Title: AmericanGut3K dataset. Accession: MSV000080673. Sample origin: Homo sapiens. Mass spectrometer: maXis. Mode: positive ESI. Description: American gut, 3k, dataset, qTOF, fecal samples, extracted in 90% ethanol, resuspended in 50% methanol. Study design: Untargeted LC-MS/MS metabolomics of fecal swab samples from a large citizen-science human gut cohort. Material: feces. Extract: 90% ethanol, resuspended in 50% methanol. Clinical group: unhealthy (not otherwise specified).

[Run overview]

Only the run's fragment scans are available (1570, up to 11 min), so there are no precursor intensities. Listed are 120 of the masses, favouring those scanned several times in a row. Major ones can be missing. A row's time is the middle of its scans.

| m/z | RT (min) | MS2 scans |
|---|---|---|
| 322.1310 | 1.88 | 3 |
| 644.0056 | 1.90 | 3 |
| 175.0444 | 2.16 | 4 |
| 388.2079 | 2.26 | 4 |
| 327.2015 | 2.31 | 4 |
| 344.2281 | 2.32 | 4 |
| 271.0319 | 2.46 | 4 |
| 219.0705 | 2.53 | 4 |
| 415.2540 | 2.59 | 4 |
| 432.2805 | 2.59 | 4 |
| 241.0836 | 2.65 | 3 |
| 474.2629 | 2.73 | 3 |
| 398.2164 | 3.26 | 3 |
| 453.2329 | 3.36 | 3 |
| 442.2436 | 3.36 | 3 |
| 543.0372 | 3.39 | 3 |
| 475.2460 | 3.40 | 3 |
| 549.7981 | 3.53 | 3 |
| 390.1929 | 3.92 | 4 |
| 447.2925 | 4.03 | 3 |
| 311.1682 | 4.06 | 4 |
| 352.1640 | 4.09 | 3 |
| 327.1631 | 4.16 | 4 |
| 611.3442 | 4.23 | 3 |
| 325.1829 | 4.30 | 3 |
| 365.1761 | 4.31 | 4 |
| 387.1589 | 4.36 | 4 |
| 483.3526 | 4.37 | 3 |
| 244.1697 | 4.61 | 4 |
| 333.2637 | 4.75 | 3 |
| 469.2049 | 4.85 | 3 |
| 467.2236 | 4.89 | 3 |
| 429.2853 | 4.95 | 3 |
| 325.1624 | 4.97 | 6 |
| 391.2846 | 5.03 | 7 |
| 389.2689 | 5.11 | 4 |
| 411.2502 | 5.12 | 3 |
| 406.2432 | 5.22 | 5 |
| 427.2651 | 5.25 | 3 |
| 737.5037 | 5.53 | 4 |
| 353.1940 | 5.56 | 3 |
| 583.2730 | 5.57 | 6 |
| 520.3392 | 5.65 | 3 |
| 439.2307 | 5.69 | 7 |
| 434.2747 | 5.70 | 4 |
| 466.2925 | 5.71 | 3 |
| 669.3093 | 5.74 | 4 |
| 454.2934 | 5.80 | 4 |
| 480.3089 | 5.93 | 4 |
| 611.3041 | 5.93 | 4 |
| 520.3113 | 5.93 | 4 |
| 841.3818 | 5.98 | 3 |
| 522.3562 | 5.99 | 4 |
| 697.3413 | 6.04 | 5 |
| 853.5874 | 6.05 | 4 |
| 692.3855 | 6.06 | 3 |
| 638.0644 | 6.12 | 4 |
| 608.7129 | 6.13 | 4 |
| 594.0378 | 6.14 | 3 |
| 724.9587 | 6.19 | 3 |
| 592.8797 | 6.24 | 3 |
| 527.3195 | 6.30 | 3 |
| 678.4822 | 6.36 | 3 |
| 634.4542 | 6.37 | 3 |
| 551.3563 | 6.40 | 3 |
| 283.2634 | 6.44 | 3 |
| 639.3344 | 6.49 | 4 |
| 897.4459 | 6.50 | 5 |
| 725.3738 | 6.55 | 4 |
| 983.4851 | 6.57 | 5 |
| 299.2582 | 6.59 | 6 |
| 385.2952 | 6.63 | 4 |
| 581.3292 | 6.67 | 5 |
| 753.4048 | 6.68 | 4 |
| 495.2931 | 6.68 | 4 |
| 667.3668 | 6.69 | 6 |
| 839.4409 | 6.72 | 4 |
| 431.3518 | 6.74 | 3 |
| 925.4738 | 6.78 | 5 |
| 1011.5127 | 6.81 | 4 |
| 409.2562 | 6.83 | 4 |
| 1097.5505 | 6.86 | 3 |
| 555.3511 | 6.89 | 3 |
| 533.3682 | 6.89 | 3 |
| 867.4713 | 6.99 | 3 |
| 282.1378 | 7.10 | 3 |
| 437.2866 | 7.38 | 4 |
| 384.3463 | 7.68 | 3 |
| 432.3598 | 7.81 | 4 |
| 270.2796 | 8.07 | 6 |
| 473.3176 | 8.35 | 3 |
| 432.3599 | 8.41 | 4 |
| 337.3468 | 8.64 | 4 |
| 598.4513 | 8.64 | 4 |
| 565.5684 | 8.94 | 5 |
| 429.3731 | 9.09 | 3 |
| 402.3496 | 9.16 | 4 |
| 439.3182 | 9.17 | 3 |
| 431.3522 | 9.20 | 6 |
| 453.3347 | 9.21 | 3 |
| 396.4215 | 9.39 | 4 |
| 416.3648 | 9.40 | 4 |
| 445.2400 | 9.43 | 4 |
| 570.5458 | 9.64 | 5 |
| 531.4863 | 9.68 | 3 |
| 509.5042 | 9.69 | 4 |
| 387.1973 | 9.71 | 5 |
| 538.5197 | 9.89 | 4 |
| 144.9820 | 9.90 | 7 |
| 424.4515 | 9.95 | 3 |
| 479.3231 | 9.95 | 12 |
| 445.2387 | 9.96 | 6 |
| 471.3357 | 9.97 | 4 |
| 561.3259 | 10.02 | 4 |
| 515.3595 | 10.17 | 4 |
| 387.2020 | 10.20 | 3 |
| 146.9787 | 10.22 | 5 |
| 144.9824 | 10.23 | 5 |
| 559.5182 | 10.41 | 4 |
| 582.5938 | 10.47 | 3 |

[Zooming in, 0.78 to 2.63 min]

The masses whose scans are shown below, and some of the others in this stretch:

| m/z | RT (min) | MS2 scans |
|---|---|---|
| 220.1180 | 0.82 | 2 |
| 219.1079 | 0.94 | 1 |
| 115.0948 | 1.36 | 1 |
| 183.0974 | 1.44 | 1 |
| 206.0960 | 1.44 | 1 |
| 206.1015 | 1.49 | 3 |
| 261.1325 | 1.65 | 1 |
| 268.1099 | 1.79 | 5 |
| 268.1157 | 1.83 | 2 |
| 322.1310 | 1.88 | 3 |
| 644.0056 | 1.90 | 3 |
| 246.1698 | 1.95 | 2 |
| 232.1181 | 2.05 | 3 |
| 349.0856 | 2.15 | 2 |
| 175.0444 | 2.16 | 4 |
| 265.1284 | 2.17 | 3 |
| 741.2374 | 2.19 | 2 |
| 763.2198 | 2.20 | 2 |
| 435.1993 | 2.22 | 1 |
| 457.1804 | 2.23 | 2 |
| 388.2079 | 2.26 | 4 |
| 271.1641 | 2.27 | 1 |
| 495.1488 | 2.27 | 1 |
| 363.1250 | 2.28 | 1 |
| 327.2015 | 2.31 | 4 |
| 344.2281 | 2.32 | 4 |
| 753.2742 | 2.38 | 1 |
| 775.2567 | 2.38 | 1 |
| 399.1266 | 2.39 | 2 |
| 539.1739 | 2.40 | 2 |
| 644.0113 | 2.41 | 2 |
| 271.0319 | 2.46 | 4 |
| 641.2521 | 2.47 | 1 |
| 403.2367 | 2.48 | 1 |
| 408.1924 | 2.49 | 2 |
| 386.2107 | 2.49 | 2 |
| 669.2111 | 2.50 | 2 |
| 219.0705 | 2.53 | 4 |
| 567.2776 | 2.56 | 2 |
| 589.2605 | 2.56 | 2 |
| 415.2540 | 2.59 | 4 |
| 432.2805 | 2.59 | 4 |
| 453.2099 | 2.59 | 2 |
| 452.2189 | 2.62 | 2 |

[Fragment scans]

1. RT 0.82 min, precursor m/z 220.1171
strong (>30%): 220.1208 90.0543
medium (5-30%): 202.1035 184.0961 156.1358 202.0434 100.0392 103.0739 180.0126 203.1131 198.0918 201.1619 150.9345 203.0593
Precursor loses 2 H2O to 184.0961. By mass alone: 100.0392 C4H6NO2+, 90.0543 C3H8NO2+.

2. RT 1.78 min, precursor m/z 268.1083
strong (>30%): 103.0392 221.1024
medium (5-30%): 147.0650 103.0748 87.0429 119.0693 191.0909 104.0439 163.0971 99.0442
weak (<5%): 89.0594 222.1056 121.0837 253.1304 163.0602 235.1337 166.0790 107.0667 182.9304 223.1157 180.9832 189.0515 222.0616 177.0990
By mass alone: 103.0748 C5H11O2+, 99.0442 C5H7O2+.

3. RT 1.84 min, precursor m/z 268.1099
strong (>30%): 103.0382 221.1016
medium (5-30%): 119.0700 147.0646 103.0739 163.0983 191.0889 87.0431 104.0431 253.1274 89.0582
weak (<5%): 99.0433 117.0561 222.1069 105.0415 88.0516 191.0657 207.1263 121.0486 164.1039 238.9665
No confident match or formula.

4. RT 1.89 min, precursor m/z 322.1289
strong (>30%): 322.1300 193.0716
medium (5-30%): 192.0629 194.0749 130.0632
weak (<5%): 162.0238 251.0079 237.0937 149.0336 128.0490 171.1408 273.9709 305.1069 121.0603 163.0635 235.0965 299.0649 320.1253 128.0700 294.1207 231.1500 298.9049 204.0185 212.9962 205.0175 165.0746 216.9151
[M+H]+ of C17H15N5O2, probably 11S-(-)-penilloid A, O=C1NC(Cc2c[nH]c3ccccc23)C(=O)NC1=Cc1cnc[nH]1. Confidence 0.79. Likely class: Carboxylic acids and derivatives.
Candidates for C17H15N5O2 [M+H]+, with the chance of each: 11S-(-)-penilloid A, O=C1NC(Cc2c[nH]c3ccccc23)C(=O)NC1=Cc1cnc[nH]1, p=0.79 | none of these, p=0.21
Assigned peaks: 128.0490: C9H6N+ | 128.0700: C6H10NO2+ | 149.0336: C7H5N2O2+ | 192.0629: C8H8N4O2+• | 193.0716: C8H9N4O2+ from *C1NC(=O)C(=Cc2cnc[nH]2)NC1=O | 235.0965: C14H11N4+ (loss of C3H5NO2) | 322.1300: C17H16N5O2+ (precursor)

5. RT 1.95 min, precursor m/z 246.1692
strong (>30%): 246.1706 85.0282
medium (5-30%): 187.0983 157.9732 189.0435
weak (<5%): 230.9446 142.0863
Composition C12H24NO4+; not identified further. A better scan would help confirm this. Confidence 0.93.
Assigned peaks: 85.0282: C4H5O2+ | 142.0863: C7H12NO2+ | 246.1706: C12H24NO4+ (precursor)

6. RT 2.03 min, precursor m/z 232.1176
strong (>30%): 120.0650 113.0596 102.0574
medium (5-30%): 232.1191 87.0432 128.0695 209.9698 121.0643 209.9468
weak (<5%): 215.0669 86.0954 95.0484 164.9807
Ion C10H18NO5+, likely [M+H]+ of C10H17NO5; structure open. A better scan would help confirm this. Confidence 0.85.
Candidates for C10H17NO5 [M+H]+, with the chance of each: CC(=CC(=O)N(O)CCCC(=O)O)CCO (in silico), p=0.17 | none of these, p=0.83
Assigned peaks: 86.0954: C5H12N+ | 87.0432: C4H7O2+ | 95.0484: C6H7O+ | 113.0596: C6H9O2+ | 120.0650: C4H10NO3+ | 121.0643: C8H9O+ | 128.0695: C6H10NO2+ | 232.1191: C10H18NO5+ (precursor)

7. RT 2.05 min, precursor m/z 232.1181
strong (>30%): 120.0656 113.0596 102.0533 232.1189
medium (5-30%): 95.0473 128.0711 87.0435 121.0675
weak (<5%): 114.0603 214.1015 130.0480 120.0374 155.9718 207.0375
Ion C10H18NO5+, likely [M+H]+ of C10H17NO5; structure open. Confidence 0.91. Likely class: Carboxylic acids and derivatives. A better scan would help confirm this.
Candidates for C10H17NO5 [M+H]+, with the chance of each: CC(=O)CCCC(=O)NC(C(=O)O)C(C)O (in silico), p=0.14 | 4-hydroxy-2-(5-oxohexanoylamino)butanoic acid, CC(=O)CCCC(=O)NC(CCO)C(=O)O, p=0.03 | none of these, p=0.83
Assigned peaks: 87.0435: C4H7O2+ | 113.0596: C6H9O2+ | 120.0656: C4H10NO3+ | 128.0711: C6H10NO2+ | 232.1189: C10H18NO5+ (precursor)

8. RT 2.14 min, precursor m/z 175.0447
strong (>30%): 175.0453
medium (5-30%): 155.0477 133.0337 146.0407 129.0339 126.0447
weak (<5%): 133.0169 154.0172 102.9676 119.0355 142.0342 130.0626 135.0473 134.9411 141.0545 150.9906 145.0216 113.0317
Precursor loses C2H2O to 133.0337.

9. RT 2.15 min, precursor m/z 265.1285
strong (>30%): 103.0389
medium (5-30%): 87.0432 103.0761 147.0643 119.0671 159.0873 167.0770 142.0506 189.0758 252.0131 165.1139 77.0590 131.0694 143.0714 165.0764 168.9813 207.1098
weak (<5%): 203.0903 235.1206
Precursor loses C6H10O5 to 103.0761. By mass alone: 103.0389 C4H7O3+.

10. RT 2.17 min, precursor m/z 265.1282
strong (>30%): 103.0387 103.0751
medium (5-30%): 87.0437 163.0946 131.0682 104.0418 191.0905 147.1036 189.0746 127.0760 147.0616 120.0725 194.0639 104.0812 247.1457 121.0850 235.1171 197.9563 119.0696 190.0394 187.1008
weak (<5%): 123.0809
Best ion formula, uncertain: C11H21O7+. May be an in-source fragment. Confidence 0.57.
Assigned peaks: 87.0437: C4H7O2+ | 103.0387: C4H7O3+ | 103.0751: C5H11O2+ | 119.0696: C5H11O3+ | 121.0850: C5H13O3+ | 123.0809: C8H11O+ | 127.0760: C7H11O2+ | 189.0746: C8H13O5+ (loss of C3H8O2) | 191.0905: C8H15O5+ (loss of C3H6O2) | 235.1171: C10H19O6+ (loss of CH2O)

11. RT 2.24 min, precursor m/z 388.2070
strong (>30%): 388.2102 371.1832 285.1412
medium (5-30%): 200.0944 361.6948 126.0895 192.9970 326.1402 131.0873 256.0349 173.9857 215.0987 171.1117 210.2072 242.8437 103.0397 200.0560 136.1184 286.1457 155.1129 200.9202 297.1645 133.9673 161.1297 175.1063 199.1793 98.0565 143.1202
Unassigned.

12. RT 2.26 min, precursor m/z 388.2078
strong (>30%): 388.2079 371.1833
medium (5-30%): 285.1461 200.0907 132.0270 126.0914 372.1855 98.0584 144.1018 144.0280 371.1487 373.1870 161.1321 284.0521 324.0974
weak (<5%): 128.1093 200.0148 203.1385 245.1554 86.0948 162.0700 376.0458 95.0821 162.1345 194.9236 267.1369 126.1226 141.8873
By mass alone: 161.1321 C12H17+, 144.1018 C7H14NO2+, 126.0914 C7H12NO+.

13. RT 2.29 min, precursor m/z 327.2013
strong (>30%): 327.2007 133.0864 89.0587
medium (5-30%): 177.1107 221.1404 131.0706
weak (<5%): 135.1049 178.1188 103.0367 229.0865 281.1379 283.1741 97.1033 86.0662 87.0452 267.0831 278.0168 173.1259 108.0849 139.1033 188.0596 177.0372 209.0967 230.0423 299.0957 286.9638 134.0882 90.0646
C14H30O8, seen as [M+H]+; assigned to heptaethylene glycol, OCCOCCOCCOCCOCCOCCOCCO. Confidence 0.92. Likely class: Organooxygen compounds. A better scan would help confirm this.
Candidates for C14H30O8 [M+H]+, with the chance of each: heptaethylene glycol, OCCOCCOCCOCCOCCOCCOCCO, p=0.92 | none of these, p=0.08
Assigned peaks: 89.0587: C4H9O2+ from *CCOCCO | 131.0706: C6H11O3+ | 133.0864: C6H13O3+ from *CCOCCOCCO | 327.2007: C14H31O8+ (precursor)

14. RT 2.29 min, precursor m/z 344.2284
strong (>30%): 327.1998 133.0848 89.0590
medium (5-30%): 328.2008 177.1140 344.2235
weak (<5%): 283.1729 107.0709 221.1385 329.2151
Comes out with scan 13, and the two masses fit one molecule, C14H30O8, as [M+H]+ there and [M+NH4]+ here. [M+NH4]+ of C14H30O8, probably heptaethylene glycol, OCCOCCOCCOCCOCCOCCOCCO. Confidence 0.89. Likely class: Organooxygen compounds. A better scan would help confirm this.
Candidates for C14H30O8 [M+NH4]+, with the chance of each: heptaethylene glycol, OCCOCCOCCOCCOCCOCCOCCO, p=0.89 | none of these, p=0.11
Assigned peaks: 89.0590: C4H9O2+ from *CCOCCO | 133.0848: C6H13O3+ from *CCOCCOCCO | 177.1140: C11H15NO+• | 327.1998: C14H31O8+ (loss of NH3) | 344.2235: C14H34NO8+ (precursor)

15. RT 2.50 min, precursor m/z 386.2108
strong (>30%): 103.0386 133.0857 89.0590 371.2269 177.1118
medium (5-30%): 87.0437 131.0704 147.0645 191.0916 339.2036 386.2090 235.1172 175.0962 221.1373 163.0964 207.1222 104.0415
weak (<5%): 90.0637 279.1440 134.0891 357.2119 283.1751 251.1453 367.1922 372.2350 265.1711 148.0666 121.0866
Likely magnesium adduct ion: MgC13H34N2O9+. Confidence 0.74.

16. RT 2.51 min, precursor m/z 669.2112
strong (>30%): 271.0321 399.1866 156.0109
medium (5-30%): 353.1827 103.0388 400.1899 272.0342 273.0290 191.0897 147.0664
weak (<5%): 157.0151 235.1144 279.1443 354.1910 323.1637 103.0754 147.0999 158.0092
By mass alone: 147.0664 C7H7N4+, 103.0388 C4H7O3+.

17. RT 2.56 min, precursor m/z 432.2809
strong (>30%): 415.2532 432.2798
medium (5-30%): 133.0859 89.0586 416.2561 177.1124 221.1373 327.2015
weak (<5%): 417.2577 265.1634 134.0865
[M+NH4]+ of C18H38O10, probably Nonaethylene glycol, OCCOCCOCCOCCOCCOCCOCCOCCOCCO. Confidence 0.87. Likely class: Organooxygen compounds.
Candidates for C18H38O10 [M+NH4]+, with the chance of each: Nonaethylene glycol, OCCOCCOCCOCCOCCOCCOCCOCCOCCO, p=0.87 | none of these, p=0.13
Assigned peaks: 89.0586: C4H9O2+ from *CCOCCO | 133.0859: C6H13O3+ from *CCOCCOCCO | 177.1124: C8H17O4+ from *CCOCCOCCOCCO | 221.1373: C10H21O5+ from *CCOCCOCCOCCOCCO | 327.2015: C14H31O8+ from *OCCOCCOCCOCCOCCOCCOCCO | 415.2532: C18H39O10+ (loss of NH3) | 432.2798: C18H42NO10+ (precursor)

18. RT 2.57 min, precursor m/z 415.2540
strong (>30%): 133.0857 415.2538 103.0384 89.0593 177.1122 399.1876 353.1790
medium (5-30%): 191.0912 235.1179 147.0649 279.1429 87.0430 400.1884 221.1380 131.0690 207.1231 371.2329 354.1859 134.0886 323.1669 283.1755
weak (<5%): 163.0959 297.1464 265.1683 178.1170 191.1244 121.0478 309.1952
Appears at about the same time as scan 17, and together they fit one molecule, C18H38O10, as [M+NH4]+ there and [M+H]+ here. [M+H]+ of C18H38O10, probably Nonaethylene glycol, OCCOCCOCCOCCOCCOCCOCCOCCOCCO. Confidence 0.73.
Candidates for C18H38O10 [M+H]+, with the chance of each: Nonaethylene glycol, OCCOCCOCCOCCOCCOCCOCCOCCOCCO, p=0.73 | none of these, p=0.27
Assigned peaks: 87.0430: C4H7O2+ | 89.0593: C4H9O2+ from *CCOCCO | 103.0384: C4H7O3+ | 131.0690: C6H11O3+ | 133.0857: C6H13O3+ from *CCOCCOCCO | 147.0649: C6H11O4+ | 163.0959: C7H15O4+ from *COCCOCCOCCO | 177.1122: C8H17O4+ from *CCOCCOCCOCCO | 191.0912: C8H15O5+ | 207.1231: C9H19O5+ from *COCCOCCOCCOCCO | 221.1380: C10H21O5+ from *CCOCCOCCOCCOCCO | 283.1755: C12H27O7+ from *OCCOCCOCCOCCOCCOCCO | 353.1790: C15H29O9+ | 415.2538: C18H39O10+ (precursor)

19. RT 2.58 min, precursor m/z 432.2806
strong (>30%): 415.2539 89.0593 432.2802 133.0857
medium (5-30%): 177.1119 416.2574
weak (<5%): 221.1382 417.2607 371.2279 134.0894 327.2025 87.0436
[M+NH4]+ of C18H38O10, probably Nonaethylene glycol, OCCOCCOCCOCCOCCOCCOCCOCCOCCO. Confidence 0.87. Likely class: Organooxygen compounds.
Candidates for C18H38O10 [M+NH4]+, with the chance of each: Nonaethylene glycol, OCCOCCOCCOCCOCCOCCOCCOCCOCCO, p=0.87 | none of these, p=0.13
Assigned peaks: 89.0593: C4H9O2+ from *CCOCCO | 133.0857: C6H13O3+ from *CCOCCOCCO | 177.1119: C8H17O4+ from *CCOCCOCCOCCO | 221.1382: C10H21O5+ from *CCOCCOCCOCCOCCO | 415.2539: C18H39O10+ (loss of NH3) | 432.2802: C18H42NO10+ (precursor)

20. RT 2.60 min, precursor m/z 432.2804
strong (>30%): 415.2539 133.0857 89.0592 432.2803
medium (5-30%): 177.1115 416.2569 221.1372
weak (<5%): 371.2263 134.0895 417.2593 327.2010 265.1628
[M+NH4]+ of C18H38O10, probably Nonaethylene glycol, OCCOCCOCCOCCOCCOCCOCCOCCOCCO. Confidence 0.87. Likely class: Organooxygen compounds.
Candidates for C18H38O10 [M+NH4]+, with the chance of each: Nonaethylene glycol, OCCOCCOCCOCCOCCOCCOCCOCCOCCO, p=0.87 | none of these, p=0.13
Assigned peaks: 89.0592: C4H9O2+ from *CCOCCO | 133.0857: C6H13O3+ from *CCOCCOCCO | 177.1115: C8H17O4+ from *CCOCCOCCOCCO | 221.1372: C10H21O5+ from *CCOCCOCCOCCOCCO | 415.2539: C18H39O10+ (loss of NH3) | 432.2803: C18H42NO10+ (precursor)

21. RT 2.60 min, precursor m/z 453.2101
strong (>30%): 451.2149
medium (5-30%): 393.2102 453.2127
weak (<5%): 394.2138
Appears at about the same time as scan 17, and together they fit one molecule, C18H38O10, as [M+NH4]+ there and [M+K]+ here. So this ion is probably C18H38KO10+.

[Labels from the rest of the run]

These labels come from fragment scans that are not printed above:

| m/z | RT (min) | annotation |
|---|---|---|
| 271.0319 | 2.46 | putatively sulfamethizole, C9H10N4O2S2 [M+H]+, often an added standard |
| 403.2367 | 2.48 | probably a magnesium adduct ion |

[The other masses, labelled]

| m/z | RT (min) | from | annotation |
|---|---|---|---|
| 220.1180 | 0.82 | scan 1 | unknown |
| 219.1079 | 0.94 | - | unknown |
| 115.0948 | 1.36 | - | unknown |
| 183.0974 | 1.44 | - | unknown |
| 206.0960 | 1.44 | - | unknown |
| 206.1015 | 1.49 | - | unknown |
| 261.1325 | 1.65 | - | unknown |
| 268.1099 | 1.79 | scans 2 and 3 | unknown |
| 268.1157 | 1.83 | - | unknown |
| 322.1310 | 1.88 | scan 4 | likely 11S-(-)-penilloid A, C17H15N5O2 [M+H]+ |
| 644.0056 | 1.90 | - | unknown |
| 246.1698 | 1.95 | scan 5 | probably C12H24NO4+ |
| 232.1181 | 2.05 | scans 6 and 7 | probably C10H17NO5 [M+H]+ |
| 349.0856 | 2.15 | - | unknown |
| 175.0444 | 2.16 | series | likely an ethoxylated polymer, in a series 44.026 Da apart in neutral mass |
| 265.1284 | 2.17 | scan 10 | tentatively C11H21O7+ |
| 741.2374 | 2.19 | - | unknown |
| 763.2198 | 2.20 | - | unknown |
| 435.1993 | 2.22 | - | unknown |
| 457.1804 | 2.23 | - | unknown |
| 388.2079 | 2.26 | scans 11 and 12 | unknown |
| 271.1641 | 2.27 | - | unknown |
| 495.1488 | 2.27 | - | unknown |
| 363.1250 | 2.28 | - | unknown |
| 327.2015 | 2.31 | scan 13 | likely heptaethylene glycol, C14H30O8 [M+H]+, usually a lab contaminant |
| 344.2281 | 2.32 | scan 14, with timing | probably [M+NH4]+ of the molecule that gives 327.2015 (likely heptaethylene glycol), usually a lab contaminant |
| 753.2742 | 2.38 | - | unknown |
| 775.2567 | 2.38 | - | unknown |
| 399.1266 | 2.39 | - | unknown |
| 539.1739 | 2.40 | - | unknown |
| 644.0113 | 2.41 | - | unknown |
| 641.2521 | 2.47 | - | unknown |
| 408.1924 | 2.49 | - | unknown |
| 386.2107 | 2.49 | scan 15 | probably a magnesium adduct ion |
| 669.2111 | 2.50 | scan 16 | unknown |
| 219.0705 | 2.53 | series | likely an ethoxylated polymer, in a series 44.026 Da apart in neutral mass |
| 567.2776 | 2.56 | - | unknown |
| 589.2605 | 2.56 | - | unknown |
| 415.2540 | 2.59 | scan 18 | likely Nonaethylene glycol, C18H38O10 [M+H]+, usually a lab contaminant |
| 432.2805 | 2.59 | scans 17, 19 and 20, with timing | probably [M+NH4]+ of the molecule that gives 415.2540 (likely Nonaethylene glycol), usually a lab contaminant |
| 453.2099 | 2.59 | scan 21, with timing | probably [M+K]+ of the molecule that gives 415.2540 (likely Nonaethylene glycol), usually a lab contaminant |
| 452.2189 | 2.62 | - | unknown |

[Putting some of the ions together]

- At 2.31 min, 2 masses probably come from one molecule, likely heptaethylene glycol (C14H30O8), usually a lab contaminant: 327.2015 [M+H]+ and 344.2281 [M+NH4]+.
- At 2.59 min, 3 masses probably come from one molecule, likely Nonaethylene glycol (C18H38O10), usually a lab contaminant: 415.2540 [M+H]+, 432.2805 [M+NH4]+ and 453.2099 [M+K]+.